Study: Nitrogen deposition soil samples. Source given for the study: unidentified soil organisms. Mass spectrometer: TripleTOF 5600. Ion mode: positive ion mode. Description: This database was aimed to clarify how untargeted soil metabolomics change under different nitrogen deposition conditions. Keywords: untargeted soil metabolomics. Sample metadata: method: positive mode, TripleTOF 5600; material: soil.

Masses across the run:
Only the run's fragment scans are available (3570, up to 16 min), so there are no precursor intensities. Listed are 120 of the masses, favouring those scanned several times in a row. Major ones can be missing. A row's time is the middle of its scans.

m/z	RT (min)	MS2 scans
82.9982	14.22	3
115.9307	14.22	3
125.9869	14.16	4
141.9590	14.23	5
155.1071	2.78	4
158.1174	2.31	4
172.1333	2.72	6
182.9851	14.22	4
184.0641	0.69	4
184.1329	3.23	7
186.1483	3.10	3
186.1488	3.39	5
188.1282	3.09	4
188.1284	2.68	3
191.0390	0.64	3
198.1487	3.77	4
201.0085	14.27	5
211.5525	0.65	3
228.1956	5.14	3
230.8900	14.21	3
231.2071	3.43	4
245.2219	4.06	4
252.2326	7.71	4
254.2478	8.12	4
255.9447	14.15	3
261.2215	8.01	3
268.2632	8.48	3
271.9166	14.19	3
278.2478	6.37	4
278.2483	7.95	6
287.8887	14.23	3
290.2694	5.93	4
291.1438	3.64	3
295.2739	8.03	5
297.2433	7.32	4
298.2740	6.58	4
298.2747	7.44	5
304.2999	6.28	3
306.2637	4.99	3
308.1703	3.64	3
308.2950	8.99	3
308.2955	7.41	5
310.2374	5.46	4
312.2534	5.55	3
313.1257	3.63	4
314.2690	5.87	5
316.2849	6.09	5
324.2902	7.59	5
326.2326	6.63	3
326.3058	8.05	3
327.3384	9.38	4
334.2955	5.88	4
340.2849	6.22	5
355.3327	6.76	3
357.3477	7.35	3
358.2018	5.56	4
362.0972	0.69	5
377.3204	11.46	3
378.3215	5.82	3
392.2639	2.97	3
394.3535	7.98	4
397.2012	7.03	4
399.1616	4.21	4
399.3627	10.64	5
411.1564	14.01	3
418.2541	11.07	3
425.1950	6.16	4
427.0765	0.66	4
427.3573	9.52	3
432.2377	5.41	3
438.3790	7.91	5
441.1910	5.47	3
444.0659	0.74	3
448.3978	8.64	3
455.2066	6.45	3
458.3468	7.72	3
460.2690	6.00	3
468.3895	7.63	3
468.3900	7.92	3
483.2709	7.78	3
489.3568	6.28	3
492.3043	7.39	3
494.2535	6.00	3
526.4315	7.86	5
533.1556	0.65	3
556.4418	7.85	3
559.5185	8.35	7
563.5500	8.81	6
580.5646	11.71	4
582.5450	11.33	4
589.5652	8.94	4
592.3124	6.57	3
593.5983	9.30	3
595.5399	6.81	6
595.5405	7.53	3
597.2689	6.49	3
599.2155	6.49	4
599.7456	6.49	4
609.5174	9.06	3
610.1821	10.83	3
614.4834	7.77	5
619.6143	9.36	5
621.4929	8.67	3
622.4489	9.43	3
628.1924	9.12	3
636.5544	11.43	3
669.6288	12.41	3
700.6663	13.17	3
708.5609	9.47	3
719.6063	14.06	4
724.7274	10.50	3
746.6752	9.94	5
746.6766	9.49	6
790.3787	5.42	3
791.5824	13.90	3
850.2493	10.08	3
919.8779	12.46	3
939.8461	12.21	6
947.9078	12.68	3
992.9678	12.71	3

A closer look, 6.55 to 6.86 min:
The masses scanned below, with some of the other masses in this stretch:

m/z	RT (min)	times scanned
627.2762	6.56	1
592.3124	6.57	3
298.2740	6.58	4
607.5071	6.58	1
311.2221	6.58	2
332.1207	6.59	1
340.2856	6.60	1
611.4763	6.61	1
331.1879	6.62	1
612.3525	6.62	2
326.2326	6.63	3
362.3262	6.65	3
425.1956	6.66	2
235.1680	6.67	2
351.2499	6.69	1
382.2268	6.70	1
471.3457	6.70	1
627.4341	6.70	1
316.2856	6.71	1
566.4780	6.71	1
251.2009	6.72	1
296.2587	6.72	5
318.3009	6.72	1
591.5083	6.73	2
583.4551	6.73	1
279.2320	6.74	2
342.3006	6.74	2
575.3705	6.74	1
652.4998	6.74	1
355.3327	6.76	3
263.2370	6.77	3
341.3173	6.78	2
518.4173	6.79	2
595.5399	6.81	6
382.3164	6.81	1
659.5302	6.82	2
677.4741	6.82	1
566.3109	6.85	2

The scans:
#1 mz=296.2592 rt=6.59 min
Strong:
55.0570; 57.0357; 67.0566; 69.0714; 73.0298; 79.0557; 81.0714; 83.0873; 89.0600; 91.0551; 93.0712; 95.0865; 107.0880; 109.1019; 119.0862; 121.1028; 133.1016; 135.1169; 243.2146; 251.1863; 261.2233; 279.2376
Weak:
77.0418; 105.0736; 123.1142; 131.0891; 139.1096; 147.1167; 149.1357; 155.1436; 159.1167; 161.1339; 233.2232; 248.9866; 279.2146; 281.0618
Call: Ion formula C18H34NO2+; adduct and structure open. Some main peaks are unassigned, so the spectrum may be mixed.

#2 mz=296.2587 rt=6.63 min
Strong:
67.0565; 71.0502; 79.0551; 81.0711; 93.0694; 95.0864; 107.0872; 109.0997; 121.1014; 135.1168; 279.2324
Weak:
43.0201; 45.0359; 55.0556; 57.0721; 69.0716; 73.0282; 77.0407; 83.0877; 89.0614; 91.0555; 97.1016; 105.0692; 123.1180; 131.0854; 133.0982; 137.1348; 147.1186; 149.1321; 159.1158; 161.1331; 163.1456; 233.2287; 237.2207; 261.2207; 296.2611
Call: Ion formula C18H34NO2+; adduct and structure open.
Annotated peaks:
- 55.0556 = C4H7+
- 71.0502 = C4H7O+
- 73.0282 = C3H5O2+
- 79.0551 = C6H7+
- 81.0711 = C6H9+
- 91.0555 = C7H7+
- 93.0694 = C7H9+
- 95.0864 = C7H11+
- 97.1016 = C7H13+ (loss of C11H21NO2)
- 105.0692 = C8H9+
- 121.1014 = C9H13+ (loss of C9H21NO2)
- 123.1180 = C9H15+ (loss of C9H19NO2)
- 131.0854 = C10H11+
- 135.1168 = C10H15+ (loss of C8H19NO2)
- 149.1321 = C11H17+ (loss of C7H17NO2)
- 159.1158 = C12H15+
- 161.1331 = C12H17+
- 233.2287 = C17H29+ (loss of CH5NO2)
- 237.2207 = C16H29O+ (loss of C2H5NO)
- 261.2207 = C18H29O+ (loss of H2O + NH3)
- 279.2324 = C18H31O2+ (loss of NH3)
- 296.2611 = C18H34NO2+ (precursor)

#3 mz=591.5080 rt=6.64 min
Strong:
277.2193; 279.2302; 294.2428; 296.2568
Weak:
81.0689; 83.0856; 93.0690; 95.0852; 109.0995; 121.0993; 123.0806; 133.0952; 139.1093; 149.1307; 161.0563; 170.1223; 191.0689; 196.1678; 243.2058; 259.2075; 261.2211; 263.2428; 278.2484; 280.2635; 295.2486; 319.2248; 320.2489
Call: Tentative composition C36H67N2O4+. This scan alone may not settle the call.
Annotated peaks:
- 81.0689 = C6H9+
- 83.0856 = C6H11+
- 93.0690 = C7H9+
- 95.0852 = C7H11+
- 191.0689 = C11H11O3+
- 243.2058 = C13H27N2O2+
- 259.2075 = C18H27O+
- 261.2211 = C18H29O+
- 278.2484 = C18H32NO+
- 280.2635 = C18H34NO+
- 294.2428 = C18H32NO2+
- 296.2568 = C18H34NO2+
- 319.2248 = C20H31O3+
Chance of each structure for C36H63NO4 [M+NH4]+:
- CCCCCCCCCCCCN(CC(=O)OCC=C(C)CCC=C(C)C)CC(=O)OCC=C(C)CCC=C(C)C: 0.09
- C=CC(C)CCC=C(C)COC(=O)CN(CCCCCCCCCCCC)CC(=O)OCC(C)=CCCC(C)C=C: 0.03
- something else: 0.88

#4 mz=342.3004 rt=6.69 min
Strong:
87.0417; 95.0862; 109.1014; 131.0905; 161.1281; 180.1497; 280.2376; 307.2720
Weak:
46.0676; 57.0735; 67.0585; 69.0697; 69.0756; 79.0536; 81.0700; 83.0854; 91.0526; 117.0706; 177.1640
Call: Tentative composition C20H40NO3+.
Annotated peaks:
- 69.0697 = C5H9+
- 79.0536 = C6H7+
- 81.0700 = C6H9+
- 83.0854 = C6H11+
- 95.0862 = C7H11+
- 109.1014 = C8H13+
- 117.0706 = C9H9+
- 177.1640 = C13H21+

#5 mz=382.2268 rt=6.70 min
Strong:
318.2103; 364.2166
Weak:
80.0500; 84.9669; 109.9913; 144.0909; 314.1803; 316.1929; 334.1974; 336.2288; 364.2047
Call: Tentative composition C17H36NO6S+.
Annotated peaks:
- 80.0500 = C5H6N+
- 316.1929 = C16H30NO3S+
- 318.2103 = C16H32NO3S+ (loss of CH2O2 + H2O)
- 364.2166 = C17H34NO5S+ (loss of H2O)

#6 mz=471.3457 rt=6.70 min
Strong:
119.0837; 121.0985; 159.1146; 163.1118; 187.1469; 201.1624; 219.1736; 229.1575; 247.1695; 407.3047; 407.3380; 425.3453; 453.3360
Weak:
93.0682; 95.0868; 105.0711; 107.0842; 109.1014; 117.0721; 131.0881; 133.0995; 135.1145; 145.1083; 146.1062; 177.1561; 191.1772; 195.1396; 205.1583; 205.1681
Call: Ion formula C30H47O4+; adduct and structure open.
Annotated peaks:
- 95.0868 = C7H11+
- 105.0711 = C8H9+
- 107.0842 = C8H11+
- 109.1014 = C8H13+
- 163.1118 = C11H15O+
- 187.1469 = C14H19+
- 195.1396 = C12H19O2+
- 201.1624 = C15H21+
- 205.1583 = C14H21O+
- 219.1736 = C15H23O+
- 229.1575 = C16H21O+
- 247.1695 = C16H23O2+
- 425.3453 = C29H45O2+ (loss of CH2O2)
- 453.3360 = C30H45O3+ (loss of H2O)

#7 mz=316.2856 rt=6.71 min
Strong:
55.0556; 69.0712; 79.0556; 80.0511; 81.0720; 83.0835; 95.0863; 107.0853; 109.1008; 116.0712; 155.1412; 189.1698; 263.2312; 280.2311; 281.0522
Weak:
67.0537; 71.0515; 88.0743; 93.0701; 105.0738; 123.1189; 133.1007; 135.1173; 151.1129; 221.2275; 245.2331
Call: Tentative composition C18H38NO3+.
Annotated peaks:
- 55.0556 = C4H7+
- 67.0537 = C5H7+
- 69.0712 = C5H9+
- 79.0556 = C6H7+
- 88.0743 = C4H10NO+
- 93.0701 = C7H9+
- 95.0863 = C7H11+
- 107.0853 = C8H11+
- 109.1008 = C8H13+
- 116.0712 = C5H10NO2+
- 133.1007 = C10H13+
- 135.1173 = C10H15+
- 151.1129 = C10H15O+
- 221.2275 = C16H29+

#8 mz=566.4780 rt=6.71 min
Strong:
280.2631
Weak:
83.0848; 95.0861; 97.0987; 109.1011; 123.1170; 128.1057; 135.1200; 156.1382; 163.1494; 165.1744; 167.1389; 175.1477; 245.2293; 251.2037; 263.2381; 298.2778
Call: Tentative composition C34H64NO5+.
Annotated peaks:
- 163.1494 = C12H19+
- 263.2381 = C18H31O+
- 280.2631 = C18H34NO+

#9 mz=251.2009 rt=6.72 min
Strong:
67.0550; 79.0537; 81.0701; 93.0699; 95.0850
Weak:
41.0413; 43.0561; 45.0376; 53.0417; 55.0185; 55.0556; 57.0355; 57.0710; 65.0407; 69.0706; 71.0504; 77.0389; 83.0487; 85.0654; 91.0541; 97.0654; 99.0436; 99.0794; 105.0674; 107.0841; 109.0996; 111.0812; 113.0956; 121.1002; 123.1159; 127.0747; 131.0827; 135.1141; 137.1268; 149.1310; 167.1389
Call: Ion formula C16H27O2+; adduct and structure open.
Annotated peaks:
- 55.0185 = C3H3O+ (loss of C13H24O)
- 55.0556 = C4H7+ (loss of C12H20O2)
- 57.0710 = C4H9+ (loss of C12H18O2)
- 67.0550 = C5H7+ (loss of C11H20O2)
- 69.0706 = C5H9+ (loss of C11H18O2)
- 71.0504 = C4H7O+ (loss of C12H20O)
- 77.0389 = C6H5+ (loss of C10H22O2)
- 79.0537 = C6H7+ (loss of C10H20O2)
- 81.0701 = C6H9+ (loss of C10H18O2)
- 83.0487 = C5H7O+ (loss of C11H20O)
- 85.0654 = C5H9O+ (loss of C11H18O)
- 91.0541 = C7H7+ (loss of C9H20O2)
- 93.0699 = C7H9+ (loss of C9H18O2)
- 95.0850 = C7H11+ (loss of C9H16O2)
- 97.0654 = C6H9O+ (loss of C10H18O)
- 99.0794 = C6H11O+ (loss of C10H16O)
- 111.0812 = C7H11O+ (loss of C9H16O)
- 113.0956 = C7H13O+ (loss of C9H14O)
- 121.1002 = C9H13+ (loss of C7H14O2)
- 123.1159 = C9H15+ (loss of C7H12O2)
- 127.0747 = C7H11O2+ (loss of C9H16)

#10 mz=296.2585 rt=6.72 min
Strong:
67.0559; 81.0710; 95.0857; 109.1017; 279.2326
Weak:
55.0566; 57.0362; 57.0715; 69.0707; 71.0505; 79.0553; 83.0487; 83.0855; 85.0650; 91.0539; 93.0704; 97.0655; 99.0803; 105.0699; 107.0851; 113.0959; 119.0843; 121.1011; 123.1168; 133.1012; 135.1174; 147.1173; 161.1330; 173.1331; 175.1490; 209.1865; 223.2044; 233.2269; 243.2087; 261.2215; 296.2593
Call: Ion formula C18H34NO2+; adduct and structure open.
Annotated peaks:
- 69.0707 = C5H9+
- 71.0505 = C4H7O+
- 79.0553 = C6H7+
- 81.0710 = C6H9+
- 83.0487 = C5H7O+
- 83.0855 = C6H11+
- 85.0650 = C5H9O+
- 91.0539 = C7H7+
- 93.0704 = C7H9+
- 95.0857 = C7H11+
- 97.0655 = C6H9O+ (loss of C12H25NO)
- 99.0803 = C6H11O+ (loss of C12H23NO)
- 105.0699 = C8H9+
- 107.0851 = C8H11+ (loss of C10H23NO2)
- 109.1017 = C8H13+ (loss of C10H21NO2)
- 113.0959 = C7H13O+ (loss of C11H21NO)
- 119.0843 = C9H11+
- 121.1011 = C9H13+ (loss of C9H21NO2)
- 123.1168 = C9H15+ (loss of C9H19NO2)
- 133.1012 = C10H13+
- 135.1174 = C10H15+ (loss of C8H19NO2)
- 147.1173 = C11H15+
- 161.1330 = C12H17+
- 223.2044 = C15H27O+ (loss of C3H7NO)
- 233.2269 = C17H29+ (loss of CH5NO2)
- 243.2087 = C18H27+ (loss of 2 H2O + NH3)
- 261.2215 = C18H29O+ (loss of H2O + NH3)
- 279.2326 = C18H31O2+ (loss of NH3)
- 296.2593 = C18H34NO2+ (precursor)

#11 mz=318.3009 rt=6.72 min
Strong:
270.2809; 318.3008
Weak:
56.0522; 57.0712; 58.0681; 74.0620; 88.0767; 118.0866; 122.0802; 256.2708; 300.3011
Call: Tentatively N,N-bis(2-hydroxyethyl)tetradecan-1-amine oxide, CCCCCCCCCCCCCC[N+]([O-])(CCO)CCO or a related isomer (C18H39NO3, [M+H]+).
Annotated peaks:
- 57.0712 = C4H9+
- 88.0767 = C4H10NO+
- 118.0866 = C5H12NO2+
- 122.0802 = C4H12NO3+ (loss of C14H28)
- 270.2809 = C17H36NO+ (loss of CH4O2)
- 318.3008 = C18H40NO3+ (precursor)

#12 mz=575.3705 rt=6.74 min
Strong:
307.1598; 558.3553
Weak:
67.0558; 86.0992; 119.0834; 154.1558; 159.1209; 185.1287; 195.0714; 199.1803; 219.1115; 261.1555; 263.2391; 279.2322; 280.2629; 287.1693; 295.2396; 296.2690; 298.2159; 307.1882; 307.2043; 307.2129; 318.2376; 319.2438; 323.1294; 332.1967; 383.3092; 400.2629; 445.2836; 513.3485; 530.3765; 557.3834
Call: Tentative composition C32H56KO6+. Another ion of the same compound would help confirm this. Some main peaks are unassigned, so the spectrum may be mixed.

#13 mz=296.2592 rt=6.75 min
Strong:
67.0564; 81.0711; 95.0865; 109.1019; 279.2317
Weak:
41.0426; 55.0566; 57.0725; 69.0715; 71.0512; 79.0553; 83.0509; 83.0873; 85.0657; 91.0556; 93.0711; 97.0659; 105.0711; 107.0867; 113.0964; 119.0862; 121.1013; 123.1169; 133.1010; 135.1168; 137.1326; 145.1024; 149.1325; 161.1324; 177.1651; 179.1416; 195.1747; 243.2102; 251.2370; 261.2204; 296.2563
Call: Ion formula C18H34NO2+; adduct and structure open.
Annotated peaks:
- 79.0553 = C6H7+
- 81.0711 = C6H9+
- 85.0657 = C5H9O+
- 91.0556 = C7H7+
- 93.0711 = C7H9+
- 95.0865 = C7H11+
- 97.0659 = C6H9O+ (loss of C12H25NO)
- 105.0711 = C8H9+
- 107.0867 = C8H11+ (loss of C10H23NO2)
- 109.1019 = C8H13+ (loss of C10H21NO2)
- 113.0964 = C7H13O+ (loss of C11H21NO)
- 119.0862 = C9H11+
- 121.1013 = C9H13+ (loss of C9H21NO2)
- 123.1169 = C9H15+ (loss of C9H19NO2)
- 133.1010 = C10H13+
- 135.1168 = C10H15+ (loss of C8H19NO2)
- 137.1326 = C10H17+ (loss of C8H17NO2)
- 145.1024 = C11H13+
- 149.1325 = C11H17+ (loss of C7H17NO2)
- 161.1324 = C12H17+
- 177.1651 = C13H21+ (loss of C5H13NO2)
- 179.1416 = C12H19O+ (loss of C6H15NO)
- 195.1747 = C13H23O+ (loss of C5H11NO)
- 243.2102 = C18H27+ (loss of 2 H2O + NH3)
- 251.2370 = C17H31O+ (loss of CH3NO)
- 261.2204 = C18H29O+ (loss of H2O + NH3)
- 279.2317 = C18H31O2+ (loss of NH3)
- 296.2563 = C18H34NO2+ (precursor)

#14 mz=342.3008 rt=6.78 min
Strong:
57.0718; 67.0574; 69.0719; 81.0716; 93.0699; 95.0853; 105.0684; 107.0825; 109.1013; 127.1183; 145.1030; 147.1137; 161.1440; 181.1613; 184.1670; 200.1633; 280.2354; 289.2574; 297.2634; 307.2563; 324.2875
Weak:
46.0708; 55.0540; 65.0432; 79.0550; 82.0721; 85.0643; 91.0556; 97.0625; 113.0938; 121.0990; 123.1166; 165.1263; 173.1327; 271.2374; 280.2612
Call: Tentative composition C20H40NO3+. This scan alone may not settle the call. Some main peaks are unassigned, so the spectrum may be mixed.

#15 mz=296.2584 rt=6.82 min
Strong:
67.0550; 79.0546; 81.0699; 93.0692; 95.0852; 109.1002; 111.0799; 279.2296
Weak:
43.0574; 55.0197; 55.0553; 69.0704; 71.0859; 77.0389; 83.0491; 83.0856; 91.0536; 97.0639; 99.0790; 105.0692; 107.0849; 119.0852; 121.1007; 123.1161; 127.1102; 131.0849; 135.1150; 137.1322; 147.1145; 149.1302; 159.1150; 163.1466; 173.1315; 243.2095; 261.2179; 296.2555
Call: Ion formula C18H34NO2+; adduct and structure open.
Annotated peaks:
- 55.0553 = C4H7+
- 67.0550 = C5H7+
- 69.0704 = C5H9+
- 71.0859 = C5H11+
- 77.0389 = C6H5+
- 79.0546 = C6H7+
- 81.0699 = C6H9+
- 83.0491 = C5H7O+
- 83.0856 = C6H11+
- 91.0536 = C7H7+
- 93.0692 = C7H9+
- 95.0852 = C7H11+
- 97.0639 = C6H9O+ (loss of C12H25NO)
- 105.0692 = C8H9+
- 107.0849 = C8H11+ (loss of C10H23NO2)
- 109.1002 = C8H13+ (loss of C10H21NO2)
- 111.0799 = C7H11O+ (loss of C11H23NO)
- 119.0852 = C9H11+
- 121.1007 = C9H13+ (loss of C9H21NO2)
- 123.1161 = C9H15+ (loss of C9H19NO2)
- 131.0849 = C10H11+
- 137.1322 = C10H17+ (loss of C8H17NO2)
- 243.2095 = C18H27+ (loss of 2 H2O + NH3)
- 279.2296 = C18H31O2+ (loss of NH3)
- 296.2555 = C18H34NO2+ (precursor)

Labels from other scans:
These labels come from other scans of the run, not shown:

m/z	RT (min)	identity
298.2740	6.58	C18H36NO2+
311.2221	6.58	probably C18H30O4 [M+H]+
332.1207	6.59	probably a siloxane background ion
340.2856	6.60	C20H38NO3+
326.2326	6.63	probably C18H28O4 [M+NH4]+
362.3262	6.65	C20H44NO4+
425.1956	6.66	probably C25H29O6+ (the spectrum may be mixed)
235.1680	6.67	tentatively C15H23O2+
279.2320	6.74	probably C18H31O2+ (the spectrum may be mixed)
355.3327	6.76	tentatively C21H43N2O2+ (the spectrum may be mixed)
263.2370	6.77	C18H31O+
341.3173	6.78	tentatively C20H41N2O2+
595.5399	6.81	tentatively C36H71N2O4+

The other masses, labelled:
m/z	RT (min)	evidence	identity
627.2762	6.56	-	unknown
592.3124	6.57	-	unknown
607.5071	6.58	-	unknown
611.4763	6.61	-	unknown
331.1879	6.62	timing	probably [M+Na]+ of the molecule that gives 326.2326 (C18H28O4)
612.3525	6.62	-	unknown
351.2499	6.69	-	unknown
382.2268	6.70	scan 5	tentatively C17H36NO6S+
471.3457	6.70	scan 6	C30H47O4+
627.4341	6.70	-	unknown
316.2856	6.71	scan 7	tentatively C18H38NO3+
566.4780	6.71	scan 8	tentatively C34H64NO5+
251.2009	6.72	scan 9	C16H27O2+
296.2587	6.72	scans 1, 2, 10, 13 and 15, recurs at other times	probably C18H34NO2+ (the spectrum may be mixed) (perhaps background, or a peak's tail)
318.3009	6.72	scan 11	tentatively N,N-bis(2-hydroxyethyl)tetradecan-1-amine oxide or an isomer, C18H39NO3 [M+H]+, usually a lab contaminant
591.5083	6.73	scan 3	tentatively C36H67N2O4+
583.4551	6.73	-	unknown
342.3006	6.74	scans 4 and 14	tentatively C20H40NO3+
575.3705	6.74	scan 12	tentatively C32H56KO6+ (the spectrum may be mixed)
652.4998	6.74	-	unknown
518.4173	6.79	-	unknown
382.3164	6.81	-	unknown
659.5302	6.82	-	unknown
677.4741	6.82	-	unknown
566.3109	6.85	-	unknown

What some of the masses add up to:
- At 6.63 min, 2 masses probably come from one molecule, C18H28O4: 326.2326 [M+NH4]+ and 331.1879 [M+Na]+.